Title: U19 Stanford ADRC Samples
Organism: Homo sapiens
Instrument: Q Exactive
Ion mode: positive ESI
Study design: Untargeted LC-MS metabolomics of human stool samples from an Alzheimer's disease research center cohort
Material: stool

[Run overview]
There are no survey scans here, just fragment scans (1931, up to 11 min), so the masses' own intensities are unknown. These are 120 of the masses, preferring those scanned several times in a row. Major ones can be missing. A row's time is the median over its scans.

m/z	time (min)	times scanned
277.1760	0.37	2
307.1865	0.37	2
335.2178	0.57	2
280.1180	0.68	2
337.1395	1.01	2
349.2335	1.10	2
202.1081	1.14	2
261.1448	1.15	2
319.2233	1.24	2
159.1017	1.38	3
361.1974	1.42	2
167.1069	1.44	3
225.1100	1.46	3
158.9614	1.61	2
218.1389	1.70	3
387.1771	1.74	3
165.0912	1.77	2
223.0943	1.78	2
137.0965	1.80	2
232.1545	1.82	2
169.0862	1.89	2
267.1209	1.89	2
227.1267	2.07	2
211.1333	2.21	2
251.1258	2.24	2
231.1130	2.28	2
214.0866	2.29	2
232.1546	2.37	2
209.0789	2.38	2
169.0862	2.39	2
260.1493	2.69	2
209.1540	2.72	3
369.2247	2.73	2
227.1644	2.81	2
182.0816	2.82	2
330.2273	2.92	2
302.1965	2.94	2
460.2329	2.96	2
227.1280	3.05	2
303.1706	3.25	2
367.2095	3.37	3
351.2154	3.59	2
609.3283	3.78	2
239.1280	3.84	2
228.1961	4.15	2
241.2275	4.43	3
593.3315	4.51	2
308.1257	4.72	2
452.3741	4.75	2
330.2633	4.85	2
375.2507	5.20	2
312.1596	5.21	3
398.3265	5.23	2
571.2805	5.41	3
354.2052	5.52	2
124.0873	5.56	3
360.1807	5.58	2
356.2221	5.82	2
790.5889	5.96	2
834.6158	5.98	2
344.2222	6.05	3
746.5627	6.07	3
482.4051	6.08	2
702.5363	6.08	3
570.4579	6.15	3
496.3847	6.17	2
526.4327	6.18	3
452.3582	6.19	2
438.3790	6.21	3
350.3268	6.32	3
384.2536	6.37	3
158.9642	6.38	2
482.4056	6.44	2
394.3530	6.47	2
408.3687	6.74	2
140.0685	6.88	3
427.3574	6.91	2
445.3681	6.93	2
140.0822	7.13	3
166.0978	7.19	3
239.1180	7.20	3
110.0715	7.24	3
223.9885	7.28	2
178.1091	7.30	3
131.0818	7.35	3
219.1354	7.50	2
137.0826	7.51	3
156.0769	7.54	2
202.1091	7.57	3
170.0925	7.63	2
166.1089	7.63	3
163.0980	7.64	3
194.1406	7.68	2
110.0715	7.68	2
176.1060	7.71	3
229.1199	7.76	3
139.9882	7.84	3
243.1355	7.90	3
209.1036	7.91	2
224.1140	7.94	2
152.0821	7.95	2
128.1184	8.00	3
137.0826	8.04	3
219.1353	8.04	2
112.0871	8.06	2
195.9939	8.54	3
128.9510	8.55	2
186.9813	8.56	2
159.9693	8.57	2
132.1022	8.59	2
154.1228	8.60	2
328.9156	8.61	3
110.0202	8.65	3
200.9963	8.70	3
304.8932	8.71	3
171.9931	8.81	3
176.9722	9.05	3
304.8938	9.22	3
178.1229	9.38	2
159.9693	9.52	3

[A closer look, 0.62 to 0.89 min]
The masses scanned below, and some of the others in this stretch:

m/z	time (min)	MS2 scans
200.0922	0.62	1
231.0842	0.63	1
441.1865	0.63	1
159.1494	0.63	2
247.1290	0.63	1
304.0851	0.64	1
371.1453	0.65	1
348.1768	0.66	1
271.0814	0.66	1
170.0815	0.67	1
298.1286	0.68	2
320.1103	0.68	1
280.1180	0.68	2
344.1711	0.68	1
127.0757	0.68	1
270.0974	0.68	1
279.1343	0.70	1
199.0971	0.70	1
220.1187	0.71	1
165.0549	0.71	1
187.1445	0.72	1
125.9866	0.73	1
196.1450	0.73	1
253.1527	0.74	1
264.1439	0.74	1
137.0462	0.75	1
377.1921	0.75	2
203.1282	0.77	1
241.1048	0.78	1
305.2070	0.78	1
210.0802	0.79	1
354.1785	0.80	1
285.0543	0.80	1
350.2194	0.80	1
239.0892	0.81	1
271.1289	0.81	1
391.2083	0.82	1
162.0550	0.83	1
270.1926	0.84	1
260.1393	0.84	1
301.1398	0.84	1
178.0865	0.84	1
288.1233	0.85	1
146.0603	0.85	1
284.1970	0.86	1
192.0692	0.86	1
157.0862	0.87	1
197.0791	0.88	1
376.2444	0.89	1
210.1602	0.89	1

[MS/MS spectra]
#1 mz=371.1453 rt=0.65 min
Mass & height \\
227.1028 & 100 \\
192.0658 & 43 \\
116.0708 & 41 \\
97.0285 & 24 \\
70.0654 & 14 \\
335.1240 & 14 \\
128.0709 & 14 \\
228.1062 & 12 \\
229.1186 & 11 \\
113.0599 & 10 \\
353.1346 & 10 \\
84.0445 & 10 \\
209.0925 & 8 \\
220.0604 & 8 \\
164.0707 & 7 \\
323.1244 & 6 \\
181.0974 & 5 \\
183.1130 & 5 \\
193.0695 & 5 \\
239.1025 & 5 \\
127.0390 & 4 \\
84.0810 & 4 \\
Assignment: The ion is C16H23N2O8+.
Peak formulas, by exact mass: 353.1346 C16H21N2O7+ (loss of H2O) | 335.1240 C16H19N2O6+ (loss of 2 H2O) | 323.1244 C15H19N2O6+ (loss of CH4O2) | 239.1025 C11H15N2O4+ | 229.1186 C10H17N2O4+ | 227.1028 C10H15N2O4+ | 220.0604 C11H10NO4+ | 209.0925 C10H13N2O3+ | 192.0658 C10H10NO3+ | 183.1130 C9H15N2O2+ | 181.0974 C9H13N2O2+ | 164.0707 C9H10NO2+ | 128.0709 C6H10NO2+ | 127.0390 C6H7O3+ | 116.0708 C5H10NO2+ | 113.0599 C6H9O2+ | 97.0285 C5H5O2+ | 84.0810 C5H10N+ | 84.0445 C4H6NO+ | 70.0654 C4H8N+

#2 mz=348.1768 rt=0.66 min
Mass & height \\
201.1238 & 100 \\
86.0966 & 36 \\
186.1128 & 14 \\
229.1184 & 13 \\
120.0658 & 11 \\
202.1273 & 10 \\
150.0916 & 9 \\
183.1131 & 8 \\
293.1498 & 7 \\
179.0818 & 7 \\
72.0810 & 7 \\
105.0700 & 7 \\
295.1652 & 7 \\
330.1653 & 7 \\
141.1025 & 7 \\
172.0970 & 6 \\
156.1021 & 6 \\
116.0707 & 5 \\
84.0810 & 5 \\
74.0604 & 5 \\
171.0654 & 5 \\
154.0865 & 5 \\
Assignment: Ion C14H26N3O7+, likely [M+H]+ of C14H25N3O7; structure open. Class: Polypeptides.
Peak formulas, by exact mass: 229.1184 C10H17N2O4+ | 201.1238 C9H17N2O3+ | 186.1128 C9H16NO3+ | 183.1131 C9H15N2O2+ | 179.0818 C9H11N2O2+ | 172.0970 C8H14NO3+ | 171.0654 C8H11O4+ | 156.1021 C8H14NO2+ | 154.0865 C8H12NO2+ | 150.0916 C9H12NO+ | 141.1025 C7H13N2O+ | 120.0658 C4H10NO3+ | 116.0707 C5H10NO2+ | 105.0700 C8H9+ | 86.0966 C5H12N+ | 84.0810 C5H10N+ | 74.0604 C3H8NO+ | 72.0810 C4H10N+

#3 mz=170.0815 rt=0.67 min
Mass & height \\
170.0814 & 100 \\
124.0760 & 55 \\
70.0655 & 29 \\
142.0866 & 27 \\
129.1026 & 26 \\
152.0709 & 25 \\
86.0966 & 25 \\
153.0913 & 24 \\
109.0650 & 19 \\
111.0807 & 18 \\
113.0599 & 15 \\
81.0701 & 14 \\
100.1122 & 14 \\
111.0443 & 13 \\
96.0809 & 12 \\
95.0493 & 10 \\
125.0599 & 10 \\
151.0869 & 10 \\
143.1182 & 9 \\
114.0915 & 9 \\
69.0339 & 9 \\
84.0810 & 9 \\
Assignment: The ion is C8H12NO3+.
Peak formulas, by exact mass: 170.0814 C8H12NO3+ (precursor) | 152.0709 C8H10NO2+ (loss of H2O) | 142.0866 C7H12NO2+ (loss of CO) | 125.0599 C7H9O2+ (loss of CH3NO) | 124.0760 C7H10NO+ (loss of CH2O2) | 114.0915 C6H12NO+ (loss of C2O2) | 113.0599 C6H9O2+ (loss of C2H3NO) | 111.0807 C7H11O+ (loss of CHNO2) | 111.0443 C6H7O2+ (loss of C2H5NO) | 109.0650 C7H9O+ (loss of CH3NO2) | 96.0809 C6H10N+ (loss of C2H2O3) | 95.0493 C6H7O+ (loss of C2H5NO2) | 86.0966 C5H12N+ (loss of C3O3) | 84.0810 C5H10N+ (loss of C3H2O3) | 81.0701 C6H9+ (loss of C2H3NO3) | 70.0655 C4H8N+ | 69.0339 C4H5O+

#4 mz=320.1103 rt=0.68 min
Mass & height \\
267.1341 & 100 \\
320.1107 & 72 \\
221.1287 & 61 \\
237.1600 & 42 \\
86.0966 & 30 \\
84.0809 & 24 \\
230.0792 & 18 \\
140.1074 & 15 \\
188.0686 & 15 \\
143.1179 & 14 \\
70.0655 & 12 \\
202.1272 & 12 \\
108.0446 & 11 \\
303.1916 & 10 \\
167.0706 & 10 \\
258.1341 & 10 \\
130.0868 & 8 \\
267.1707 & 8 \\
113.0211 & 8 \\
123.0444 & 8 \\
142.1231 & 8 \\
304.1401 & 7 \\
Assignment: Tentative composition C14H19NNaO6+. This scan alone may not settle the call. Some main peaks are unassigned, so the spectrum may be mixed.

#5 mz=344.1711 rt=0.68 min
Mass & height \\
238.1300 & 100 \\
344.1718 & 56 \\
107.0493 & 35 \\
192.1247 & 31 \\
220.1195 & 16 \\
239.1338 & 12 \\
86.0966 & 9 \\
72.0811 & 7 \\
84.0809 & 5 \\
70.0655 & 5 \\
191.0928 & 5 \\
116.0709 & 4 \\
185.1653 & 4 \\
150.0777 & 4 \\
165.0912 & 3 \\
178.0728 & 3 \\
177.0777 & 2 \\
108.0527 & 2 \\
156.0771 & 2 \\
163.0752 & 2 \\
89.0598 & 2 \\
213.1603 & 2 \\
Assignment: Low-mass fragments fit 107.0493 C7H7O+, 86.0966 C5H12N+, 84.0809 C5H10N+, 72.0811 C4H10N+, 70.0655 C4H8N+.

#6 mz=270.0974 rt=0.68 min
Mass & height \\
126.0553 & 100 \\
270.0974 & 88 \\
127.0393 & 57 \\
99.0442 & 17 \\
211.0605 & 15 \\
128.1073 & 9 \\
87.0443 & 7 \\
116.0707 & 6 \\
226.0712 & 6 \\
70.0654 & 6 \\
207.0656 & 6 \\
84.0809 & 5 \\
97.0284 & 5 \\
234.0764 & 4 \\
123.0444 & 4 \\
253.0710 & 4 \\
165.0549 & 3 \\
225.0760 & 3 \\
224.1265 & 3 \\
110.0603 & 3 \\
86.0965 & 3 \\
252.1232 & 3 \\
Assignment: The ion is C12H16NO6+.
Peak formulas, by exact mass: 270.0974 C12H16NO6+ (precursor) | 226.0712 C10H12NO5+ (loss of C2H4O) | 211.0605 C10H11O5+ (loss of C2H5NO) | 207.0656 C11H11O4+ (loss of CH5NO2) | 127.0393 C6H7O3+ | 126.0553 C6H8NO2+ | 116.0707 C5H10NO2+ | 99.0442 C5H7O2+ | 97.0284 C5H5O2+ | 87.0443 C4H7O2+ | 84.0809 C5H10N+ | 70.0654 C4H8N+

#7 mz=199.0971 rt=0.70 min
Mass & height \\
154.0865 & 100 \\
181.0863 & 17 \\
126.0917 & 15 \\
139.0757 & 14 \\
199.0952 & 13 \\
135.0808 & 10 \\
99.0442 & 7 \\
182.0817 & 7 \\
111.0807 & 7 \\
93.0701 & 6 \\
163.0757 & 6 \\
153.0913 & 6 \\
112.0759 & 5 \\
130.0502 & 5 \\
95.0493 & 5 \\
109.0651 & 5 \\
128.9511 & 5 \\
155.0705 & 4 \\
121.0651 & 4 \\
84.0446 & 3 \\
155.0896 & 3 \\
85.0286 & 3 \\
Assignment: The ion is C10H15O4+. Some main peaks are unassigned, so the spectrum may be mixed.

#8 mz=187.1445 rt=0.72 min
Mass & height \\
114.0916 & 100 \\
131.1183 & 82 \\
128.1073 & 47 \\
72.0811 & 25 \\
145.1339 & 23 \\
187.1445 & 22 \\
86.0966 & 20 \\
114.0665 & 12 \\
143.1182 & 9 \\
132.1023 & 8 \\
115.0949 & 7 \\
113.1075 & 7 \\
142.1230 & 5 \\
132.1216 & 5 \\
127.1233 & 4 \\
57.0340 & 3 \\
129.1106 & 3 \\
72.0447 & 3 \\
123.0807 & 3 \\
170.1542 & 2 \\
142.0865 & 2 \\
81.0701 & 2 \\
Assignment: Ion C9H19N2O2+, likely [M+H]+ of C9H18N2O2; structure open. Class: Carboxylic acids and derivatives.
Peak formulas, by exact mass: 187.1445 C9H19N2O2+ (precursor) | 145.1339 C7H17N2O+ (loss of C2H2O) | 143.1182 C7H15N2O+ (loss of C2H4O) | 142.1230 C8H16NO+ (loss of CH3NO) | 132.1023 C6H14NO2+ (loss of C3H5N) | 131.1183 C6H15N2O+ (loss of C3H4O) | 128.1073 C7H14NO+ (loss of C2H5NO) | 114.0916 C6H12NO+ (loss of C3H7NO) | 113.1075 C6H13N2+ (loss of C3H6O2) | 86.0966 C5H12N+ | 72.0811 C4H10N+
Possible structures for C9H18N2O2 [M+H]+ (probability): N-(4-acetamidobutyl)propanamide, CCC(=O)NCCCCNC(C)=O (in silico) (0.23) | something else (0.77)

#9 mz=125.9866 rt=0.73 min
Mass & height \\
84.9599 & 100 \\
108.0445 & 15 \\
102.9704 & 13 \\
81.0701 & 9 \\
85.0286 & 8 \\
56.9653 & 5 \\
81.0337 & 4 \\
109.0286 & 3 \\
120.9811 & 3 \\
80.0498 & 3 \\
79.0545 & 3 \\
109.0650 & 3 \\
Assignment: Likely calcium adduct ion: CaC3H4NO2+.

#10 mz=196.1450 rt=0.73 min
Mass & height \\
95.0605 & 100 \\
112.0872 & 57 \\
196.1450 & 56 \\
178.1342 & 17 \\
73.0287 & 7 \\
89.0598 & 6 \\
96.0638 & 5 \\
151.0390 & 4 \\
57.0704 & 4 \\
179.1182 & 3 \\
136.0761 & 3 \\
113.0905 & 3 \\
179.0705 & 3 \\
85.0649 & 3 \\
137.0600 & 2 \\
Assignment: Ion C10H18N3O+, likely [M+H]+ of C10H17N3O; structure open.
Peak formulas, by exact mass: 196.1450 C10H18N3O+ (precursor) | 178.1342 C10H16N3+ (loss of H2O) | 112.0872 C5H10N3+ (loss of C5H8O) | 95.0605 C5H7N2+

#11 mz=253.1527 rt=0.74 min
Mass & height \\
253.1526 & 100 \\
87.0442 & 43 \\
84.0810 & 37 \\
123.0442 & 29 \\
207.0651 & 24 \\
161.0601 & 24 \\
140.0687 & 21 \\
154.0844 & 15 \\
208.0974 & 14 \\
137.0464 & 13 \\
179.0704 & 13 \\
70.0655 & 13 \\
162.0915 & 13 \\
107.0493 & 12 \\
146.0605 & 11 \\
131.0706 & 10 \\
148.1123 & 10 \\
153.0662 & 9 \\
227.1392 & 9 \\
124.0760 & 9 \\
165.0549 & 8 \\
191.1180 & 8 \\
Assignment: Ion C11H22N2NaO3+, likely [M+Na]+ of C11H22N2O3; structure open. This scan alone may not settle the call.
Peak formulas, by exact mass: 253.1526 C11H22N2NaO3+ (precursor) | 162.0915 C10H12NO+ | 154.0844 C6H13NNaO2+ (loss of C5H9NO) | 148.1123 C10H14N+ | 140.0687 C5H11NNaO2+ | 131.0706 C6H11O3+ | 124.0760 C7H10NO+ | 123.0442 C7H7O2+ | 107.0493 C7H7O+ | 87.0442 C4H7O2+ | 84.0810 C5H10N+ | 70.0655 C4H8N+

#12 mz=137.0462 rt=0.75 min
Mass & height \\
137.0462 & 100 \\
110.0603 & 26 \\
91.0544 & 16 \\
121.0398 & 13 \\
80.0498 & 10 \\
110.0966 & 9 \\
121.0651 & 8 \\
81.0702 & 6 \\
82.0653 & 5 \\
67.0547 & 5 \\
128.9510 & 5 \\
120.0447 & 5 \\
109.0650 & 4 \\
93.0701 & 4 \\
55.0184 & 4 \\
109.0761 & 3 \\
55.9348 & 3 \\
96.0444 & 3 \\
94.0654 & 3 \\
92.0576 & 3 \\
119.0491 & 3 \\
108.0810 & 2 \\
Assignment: Tentative composition C5H5N4O+. This scan alone may not settle the call.

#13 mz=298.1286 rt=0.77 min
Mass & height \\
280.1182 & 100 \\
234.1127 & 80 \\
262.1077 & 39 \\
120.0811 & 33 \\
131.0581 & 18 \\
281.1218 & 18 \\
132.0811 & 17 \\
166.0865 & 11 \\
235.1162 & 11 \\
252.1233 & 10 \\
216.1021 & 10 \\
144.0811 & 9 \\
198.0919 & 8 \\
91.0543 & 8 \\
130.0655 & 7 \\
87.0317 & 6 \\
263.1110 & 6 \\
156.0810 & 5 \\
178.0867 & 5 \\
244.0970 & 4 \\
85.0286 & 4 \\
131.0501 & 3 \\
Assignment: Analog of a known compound (O=CC(NC(Cc1ccccc1)C(=O)O)C(O)C(O)C(O)CO); mass difference -30.0106, -CH2O. (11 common, 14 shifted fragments) Formula C14H19NO6, [M+H]+. The scaffold is a hypothesis.
Peak formulas, by exact mass: 280.1182 C14H18NO5+ (loss of H2O) | 262.1077 C14H16NO4+ (loss of 2 H2O) | 252.1233 C13H18NO4+ (loss of CH2O2) | 244.0970 C14H14NO3+ (loss of 3 H2O) | 234.1127 C13H16NO3+ (loss of CH2O2 + H2O) | 216.1021 C13H14NO2+ | 198.0919 C13H12NO+ | 178.0867 C10H12NO2+ | 166.0865 C9H12NO2+ | 156.0810 C11H10N+ | 144.0811 C10H10N+ | 132.0811 C9H10N+ | 131.0501 C9H7O+ | 130.0655 C9H8N+ | 120.0811 C8H10N+ | 91.0543 C7H7+ | 85.0286 C4H5O2+

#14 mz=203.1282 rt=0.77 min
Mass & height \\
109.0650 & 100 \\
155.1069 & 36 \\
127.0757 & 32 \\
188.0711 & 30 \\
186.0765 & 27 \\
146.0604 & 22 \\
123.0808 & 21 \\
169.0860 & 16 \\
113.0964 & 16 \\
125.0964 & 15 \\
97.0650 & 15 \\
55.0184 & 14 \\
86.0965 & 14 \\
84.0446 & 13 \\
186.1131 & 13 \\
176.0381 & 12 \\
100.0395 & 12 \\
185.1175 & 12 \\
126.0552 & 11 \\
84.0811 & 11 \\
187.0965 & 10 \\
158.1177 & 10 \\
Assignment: Precursor loses H2O to 185.1175. Low-mass fragments fit 158.1177 C8H16NO2+, 155.1069 C9H15O2+, 127.0757 C7H11O2+, 125.0964 C8H13O+, 113.0964 C7H13O+, 97.0650 C6H9O+, 86.0965 C5H12N+, 84.0811 C5H10N+, 55.0184 C3H3O+.

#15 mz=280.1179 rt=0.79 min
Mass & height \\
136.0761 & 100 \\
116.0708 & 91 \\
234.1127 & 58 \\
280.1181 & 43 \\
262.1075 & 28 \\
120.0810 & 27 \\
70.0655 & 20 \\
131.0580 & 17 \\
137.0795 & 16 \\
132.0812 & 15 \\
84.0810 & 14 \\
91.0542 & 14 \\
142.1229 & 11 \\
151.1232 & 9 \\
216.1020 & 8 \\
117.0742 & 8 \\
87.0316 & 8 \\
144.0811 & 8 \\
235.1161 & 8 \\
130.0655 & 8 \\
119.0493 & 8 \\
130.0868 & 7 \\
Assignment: Elutes with scan 13, and the two masses fit one molecule, C14H19NO6, as [M+H]+ there and [M+H-H2O]+ here. So this ion is probably C14H18NO5+.
Peak formulas, by exact mass: 280.1181 C14H18NO5+ (precursor) | 262.1075 C14H16NO4+ (loss of H2O) | 234.1127 C13H16NO3+ (loss of CH2O2) | 216.1020 C13H14NO2+ (loss of CH2O2 + H2O) | 144.0811 C10H10N+ | 136.0761 C8H10NO+ | 132.0812 C9H10N+ | 130.0868 C6H12NO2+ | 130.0655 C9H8N+ | 120.0810 C8H10N+ | 119.0493 C8H7O+ | 116.0708 C5H10NO2+ | 91.0542 C7H7+ | 84.0810 C5H10N+ | 70.0655 C4H8N+

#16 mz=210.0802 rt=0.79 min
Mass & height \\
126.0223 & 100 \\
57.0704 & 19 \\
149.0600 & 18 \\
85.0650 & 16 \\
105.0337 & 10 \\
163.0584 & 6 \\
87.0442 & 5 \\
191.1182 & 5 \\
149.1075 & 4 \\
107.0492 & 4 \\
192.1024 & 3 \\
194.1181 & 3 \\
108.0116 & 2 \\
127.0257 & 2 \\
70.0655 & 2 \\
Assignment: Ion C7H16NO4S+, likely [M+H]+ of C7H15NO4S; structure open.
Peak formulas, by exact mass: 126.0223 C2H8NO3S+ (loss of C5H8O) | 105.0337 C7H5O+ | 87.0442 C4H7O2+ | 85.0650 C5H9O+ | 57.0704 C4H9+

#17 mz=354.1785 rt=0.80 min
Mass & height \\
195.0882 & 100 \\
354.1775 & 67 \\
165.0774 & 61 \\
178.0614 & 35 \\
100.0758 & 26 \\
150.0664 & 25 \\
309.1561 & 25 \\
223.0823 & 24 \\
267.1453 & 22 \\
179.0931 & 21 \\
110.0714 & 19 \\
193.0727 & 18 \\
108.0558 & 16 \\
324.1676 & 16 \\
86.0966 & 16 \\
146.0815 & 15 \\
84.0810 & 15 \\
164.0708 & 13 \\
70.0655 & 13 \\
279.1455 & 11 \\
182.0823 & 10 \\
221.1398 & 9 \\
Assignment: Ion C15H24N5O5+, likely [M+H]+ of C15H23N5O5; structure open.
Peak formulas, by exact mass: 354.1775 C15H24N5O5+ (precursor) | 324.1676 C14H22N5O4+ (loss of CH2O) | 309.1561 C14H21N4O4+ (loss of CH3NO) | 279.1455 C13H19N4O3+ (loss of C2H5NO2) | 267.1453 C12H19N4O3+ (loss of C3H5NO2) | 223.0823 C9H11N4O3+ | 221.1398 C11H17N4O+ | 195.0882 C8H11N4O2+ | 193.0727 C8H9N4O2+ | 182.0823 C9H12NO3+ | 179.0931 C8H11N4O+ | 178.0614 C8H8N3O2+ | 165.0774 C7H9N4O+ | 164.0708 C9H10NO2+ | 150.0664 C7H8N3O+ | 146.0815 C6H12NO3+ | 110.0714 C5H8N3+ | 108.0558 C5H6N3+ | 100.0758 C5H10NO+ | 86.0966 C5H12N+ | 84.0810 C5H10N+ | 70.0655 C4H8N+

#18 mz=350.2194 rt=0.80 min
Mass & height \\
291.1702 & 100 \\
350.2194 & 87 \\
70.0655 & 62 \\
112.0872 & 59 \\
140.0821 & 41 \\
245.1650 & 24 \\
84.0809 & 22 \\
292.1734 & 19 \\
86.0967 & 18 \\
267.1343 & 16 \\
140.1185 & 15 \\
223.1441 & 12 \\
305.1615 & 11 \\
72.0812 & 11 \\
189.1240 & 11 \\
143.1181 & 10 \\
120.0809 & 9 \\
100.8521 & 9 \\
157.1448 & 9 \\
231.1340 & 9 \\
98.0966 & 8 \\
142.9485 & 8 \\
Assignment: Precursor loses C2H7N to 305.1615. Low-mass fragments fit 157.1448 C7H17N4+, 143.1181 C7H15N2O+, 140.1185 C7H14N3+, 140.0821 C6H10N3O+, 120.0809 C8H10N+, 112.0872 C5H10N3+, 98.0966 C6H12N+, 86.0967 C5H12N+, 84.0809 C5H10N+, 72.0812 C4H10N+, 70.0655 C4H8N+. Possible markers: 86.0967 (leucine or isoleucine immonium), 84.0809 (lysine or pipecolate immonium), 70.0655 (proline immonium). Tentative formulas, best first: C17H28N5O3+, score 0.14.

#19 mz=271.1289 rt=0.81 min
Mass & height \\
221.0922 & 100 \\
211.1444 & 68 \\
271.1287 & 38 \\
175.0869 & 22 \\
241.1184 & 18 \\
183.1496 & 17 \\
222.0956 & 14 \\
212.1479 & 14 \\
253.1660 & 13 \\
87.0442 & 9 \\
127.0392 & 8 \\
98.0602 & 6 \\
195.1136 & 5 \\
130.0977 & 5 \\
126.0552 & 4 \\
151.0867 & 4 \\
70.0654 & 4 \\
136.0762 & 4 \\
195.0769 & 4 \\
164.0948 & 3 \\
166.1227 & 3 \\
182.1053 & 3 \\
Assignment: Ion C12H19N2O5+, likely [M+H]+ of C12H18N2O5; structure open.
Peak formulas, by exact mass: 271.1287 C12H19N2O5+ (precursor) | 241.1184 C11H17N2O4+ (loss of CH2O) | 221.0922 C11H13N2O3+ | 195.1136 C10H15N2O2+ (loss of C2H4O3) | 183.1496 C10H19N2O+ (loss of C2O4) | 175.0869 C10H11N2O+ | 151.0867 C8H11N2O+ | 127.0392 C6H7O3+ | 126.0552 C6H8NO2+ | 98.0602 C5H8NO+ | 87.0442 C4H7O2+ | 70.0654 C4H8N+

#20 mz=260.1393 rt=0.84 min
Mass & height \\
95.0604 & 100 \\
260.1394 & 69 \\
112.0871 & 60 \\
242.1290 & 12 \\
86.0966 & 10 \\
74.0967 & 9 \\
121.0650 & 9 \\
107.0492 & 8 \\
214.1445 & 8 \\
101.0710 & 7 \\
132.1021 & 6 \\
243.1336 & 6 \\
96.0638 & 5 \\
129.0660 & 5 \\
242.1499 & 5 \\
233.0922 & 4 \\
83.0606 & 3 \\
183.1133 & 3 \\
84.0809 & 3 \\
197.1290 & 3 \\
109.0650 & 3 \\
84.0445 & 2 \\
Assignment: Ion C14H18N3O2+, likely [M+H]+ of C14H17N3O2; structure open.
Peak formulas, by exact mass: 260.1394 C14H18N3O2+ (precursor) | 242.1290 C14H16N3O+ (loss of H2O) | 132.1021 C6H14NO2+ | 129.0660 C5H9N2O2+ | 121.0650 C8H9O+ | 112.0871 C5H10N3+ | 107.0492 C7H7O+ | 101.0710 C4H9N2O+ | 95.0604 C5H7N2+ | 86.0966 C5H12N+ | 74.0967 C4H12N+
Possible structures for C14H17N3O2 [M+H]+ (probability): O=C(CCc1ccccc1O)NCCc1cnc[nH]1 (0.18) | something else (0.82)

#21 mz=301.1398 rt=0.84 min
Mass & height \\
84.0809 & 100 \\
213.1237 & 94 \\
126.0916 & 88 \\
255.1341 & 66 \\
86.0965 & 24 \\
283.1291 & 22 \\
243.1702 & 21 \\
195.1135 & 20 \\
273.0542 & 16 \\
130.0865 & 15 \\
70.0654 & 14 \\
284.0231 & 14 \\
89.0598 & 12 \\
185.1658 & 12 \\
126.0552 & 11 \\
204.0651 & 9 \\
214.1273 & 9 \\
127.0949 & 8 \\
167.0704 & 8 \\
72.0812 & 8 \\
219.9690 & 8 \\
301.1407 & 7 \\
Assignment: Ion C13H21N2O6+, likely [M+H]+ of C13H20N2O6; structure open.
Peak formulas, by exact mass: 301.1407 C13H21N2O6+ (precursor) | 283.1291 C13H19N2O5+ (loss of H2O) | 255.1341 C12H19N2O4+ (loss of CH2O2) | 213.1237 C10H17N2O3+ (loss of C3H4O3) | 204.0651 C11H10NO3+ | 195.1135 C10H15N2O2+ | 185.1658 C10H21N2O+ | 167.0704 C9H11O3+ | 130.0865 C6H12NO2+ | 126.0916 C7H12NO+ | 126.0552 C6H8NO2+ | 89.0598 C4H9O2+ | 86.0965 C5H12N+ | 84.0809 C5H10N+ | 72.0812 C4H10N+ | 70.0654 C4H8N+

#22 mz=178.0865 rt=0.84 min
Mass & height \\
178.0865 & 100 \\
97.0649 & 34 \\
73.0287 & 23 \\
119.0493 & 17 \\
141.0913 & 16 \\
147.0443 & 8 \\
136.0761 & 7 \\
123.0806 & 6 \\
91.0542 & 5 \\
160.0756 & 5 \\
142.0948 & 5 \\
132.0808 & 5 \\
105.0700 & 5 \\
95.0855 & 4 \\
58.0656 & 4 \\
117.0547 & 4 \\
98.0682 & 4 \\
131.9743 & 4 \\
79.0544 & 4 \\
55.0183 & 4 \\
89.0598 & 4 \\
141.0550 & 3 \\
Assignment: The ion is C10H12NO2+.
Peak formulas, by exact mass: 178.0865 C10H12NO2+ (precursor) | 160.0756 C10H10NO+ (loss of H2O) | 147.0443 C9H7O2+ (loss of CH5N) | 136.0761 C8H10NO+ (loss of C2H2O) | 132.0808 C9H10N+ (loss of CH2O2) | 123.0806 C8H11O+ (loss of C2HNO) | 119.0493 C8H7O+ (loss of C2H5NO) | 105.0700 C8H9+ (loss of C2H3NO2) | 97.0649 C6H9O+ (loss of C4H3NO) | 95.0855 C7H11+ (loss of C3HNO2) | 91.0542 C7H7+ (loss of C3H5NO2) | 79.0544 C6H7+ (loss of C4H5NO2) | 73.0287 C3H5O2+ | 58.0656 C3H8N+ | 55.0183 C3H3O+

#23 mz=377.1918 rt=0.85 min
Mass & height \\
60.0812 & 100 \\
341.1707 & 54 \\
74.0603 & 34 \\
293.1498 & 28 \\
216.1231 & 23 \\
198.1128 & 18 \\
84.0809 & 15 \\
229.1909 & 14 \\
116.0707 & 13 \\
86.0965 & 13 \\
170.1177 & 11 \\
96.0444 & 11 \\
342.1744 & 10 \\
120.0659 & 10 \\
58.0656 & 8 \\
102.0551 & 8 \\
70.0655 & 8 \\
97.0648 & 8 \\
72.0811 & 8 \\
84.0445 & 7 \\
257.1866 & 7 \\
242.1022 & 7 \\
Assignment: Tentative composition C16H29N2O8+.
Peak formulas, by exact mass: 341.1707 C16H25N2O6+ (loss of 2 H2O) | 293.1498 C15H21N2O4+ | 257.1866 C13H25N2O3+ | 242.1022 C11H16NO5+ | 229.1909 C12H25N2O2+ | 216.1231 C10H18NO4+ | 198.1128 C10H16NO3+ | 170.1177 C9H16NO2+ | 120.0659 C4H10NO3+ | 116.0707 C5H10NO2+ | 102.0551 C4H8NO2+ | 97.0648 C6H9O+ | 96.0444 C5H6NO+ | 86.0965 C5H12N+ | 84.0809 C5H10N+ | 84.0445 C4H6NO+ | 74.0603 C3H8NO+ | 72.0811 C4H10N+ | 70.0655 C4H8N+ | 60.0812 C3H10N+ | 58.0656 C3H8N+

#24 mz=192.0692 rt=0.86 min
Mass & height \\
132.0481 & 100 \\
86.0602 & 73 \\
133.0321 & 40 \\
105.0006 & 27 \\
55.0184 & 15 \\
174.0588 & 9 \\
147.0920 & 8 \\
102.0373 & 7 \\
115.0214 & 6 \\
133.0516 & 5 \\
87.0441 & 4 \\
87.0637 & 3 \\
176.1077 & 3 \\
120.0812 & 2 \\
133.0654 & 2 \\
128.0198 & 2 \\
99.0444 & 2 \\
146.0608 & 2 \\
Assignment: The ion is C7H14NO3S+.
Peak formulas, by exact mass: 174.0588 C7H12NO2S+ (loss of H2O) | 133.0321 C5H9O2S+ (loss of C2H5NO) | 132.0481 C5H10NOS+ (loss of C2H4O2) | 115.0214 C5H7OS+ (loss of C2H7NO2) | 105.0006 C3H5O2S+ (loss of C4H9NO) | 102.0373 C4H8NS+ (loss of C3H6O3) | 87.0441 C4H7O2+ | 86.0602 C4H8NO+ | 55.0184 C3H3O+

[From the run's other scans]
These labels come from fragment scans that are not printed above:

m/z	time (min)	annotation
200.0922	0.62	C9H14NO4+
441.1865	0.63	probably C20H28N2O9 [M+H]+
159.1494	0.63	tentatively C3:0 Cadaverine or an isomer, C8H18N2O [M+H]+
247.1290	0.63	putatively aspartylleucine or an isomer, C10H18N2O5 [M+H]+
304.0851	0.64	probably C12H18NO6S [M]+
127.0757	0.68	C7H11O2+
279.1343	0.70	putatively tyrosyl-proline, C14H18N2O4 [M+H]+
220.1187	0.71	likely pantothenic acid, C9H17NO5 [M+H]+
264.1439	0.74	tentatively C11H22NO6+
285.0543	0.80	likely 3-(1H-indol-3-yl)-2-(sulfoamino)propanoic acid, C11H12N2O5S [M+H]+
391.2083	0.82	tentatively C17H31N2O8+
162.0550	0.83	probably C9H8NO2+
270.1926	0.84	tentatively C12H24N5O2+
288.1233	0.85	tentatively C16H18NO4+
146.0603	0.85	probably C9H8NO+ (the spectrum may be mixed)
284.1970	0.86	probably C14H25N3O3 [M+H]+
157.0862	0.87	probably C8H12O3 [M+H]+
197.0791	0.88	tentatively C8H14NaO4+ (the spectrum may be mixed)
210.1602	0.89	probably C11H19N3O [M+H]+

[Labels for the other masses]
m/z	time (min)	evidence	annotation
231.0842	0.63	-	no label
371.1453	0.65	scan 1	C16H23N2O8+
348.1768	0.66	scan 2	probably C14H25N3O7 [M+H]+
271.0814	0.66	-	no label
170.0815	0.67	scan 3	C8H12NO3+
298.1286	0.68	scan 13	probably C14H19NO6 [M+H]+
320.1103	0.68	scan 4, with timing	probably [M+Na]+ of the molecule that gives 298.1286 (C14H19NO6)
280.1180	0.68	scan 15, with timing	probably [M+H-H2O]+ of the molecule that gives 298.1286 (C14H19NO6)
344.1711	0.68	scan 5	no label
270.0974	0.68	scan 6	C12H16NO6+
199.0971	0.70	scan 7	probably C10H15O4+ (the spectrum may be mixed)
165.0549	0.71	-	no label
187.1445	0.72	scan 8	probably C9H18N2O2 [M+H]+
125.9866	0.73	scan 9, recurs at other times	probably a calcium adduct ion (perhaps background, or a peak's tail)
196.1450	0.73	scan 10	probably C10H17N3O [M+H]+
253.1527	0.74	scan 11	probably C11H22N2O3 [M+Na]+
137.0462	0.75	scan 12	tentatively C5H5N4O+
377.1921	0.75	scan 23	tentatively C16H29N2O8+
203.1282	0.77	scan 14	no label
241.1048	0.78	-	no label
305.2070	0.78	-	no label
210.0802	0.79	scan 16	probably C7H15NO4S [M+H]+
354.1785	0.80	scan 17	probably C15H23N5O5 [M+H]+
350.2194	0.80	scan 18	no label
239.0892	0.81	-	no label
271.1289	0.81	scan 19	probably C12H18N2O5 [M+H]+
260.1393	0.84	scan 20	probably C14H17N3O2 [M+H]+
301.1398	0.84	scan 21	probably C13H20N2O6 [M+H]+
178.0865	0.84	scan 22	C10H12NO2+
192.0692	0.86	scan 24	C7H14NO3S+
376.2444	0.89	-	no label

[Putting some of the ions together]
- At 0.68 min, 3 masses probably come from one molecule, C14H19NO6: 298.1286 [M+H]+, 320.1103 [M+Na]+ and 280.1180 [M+H-H2O]+.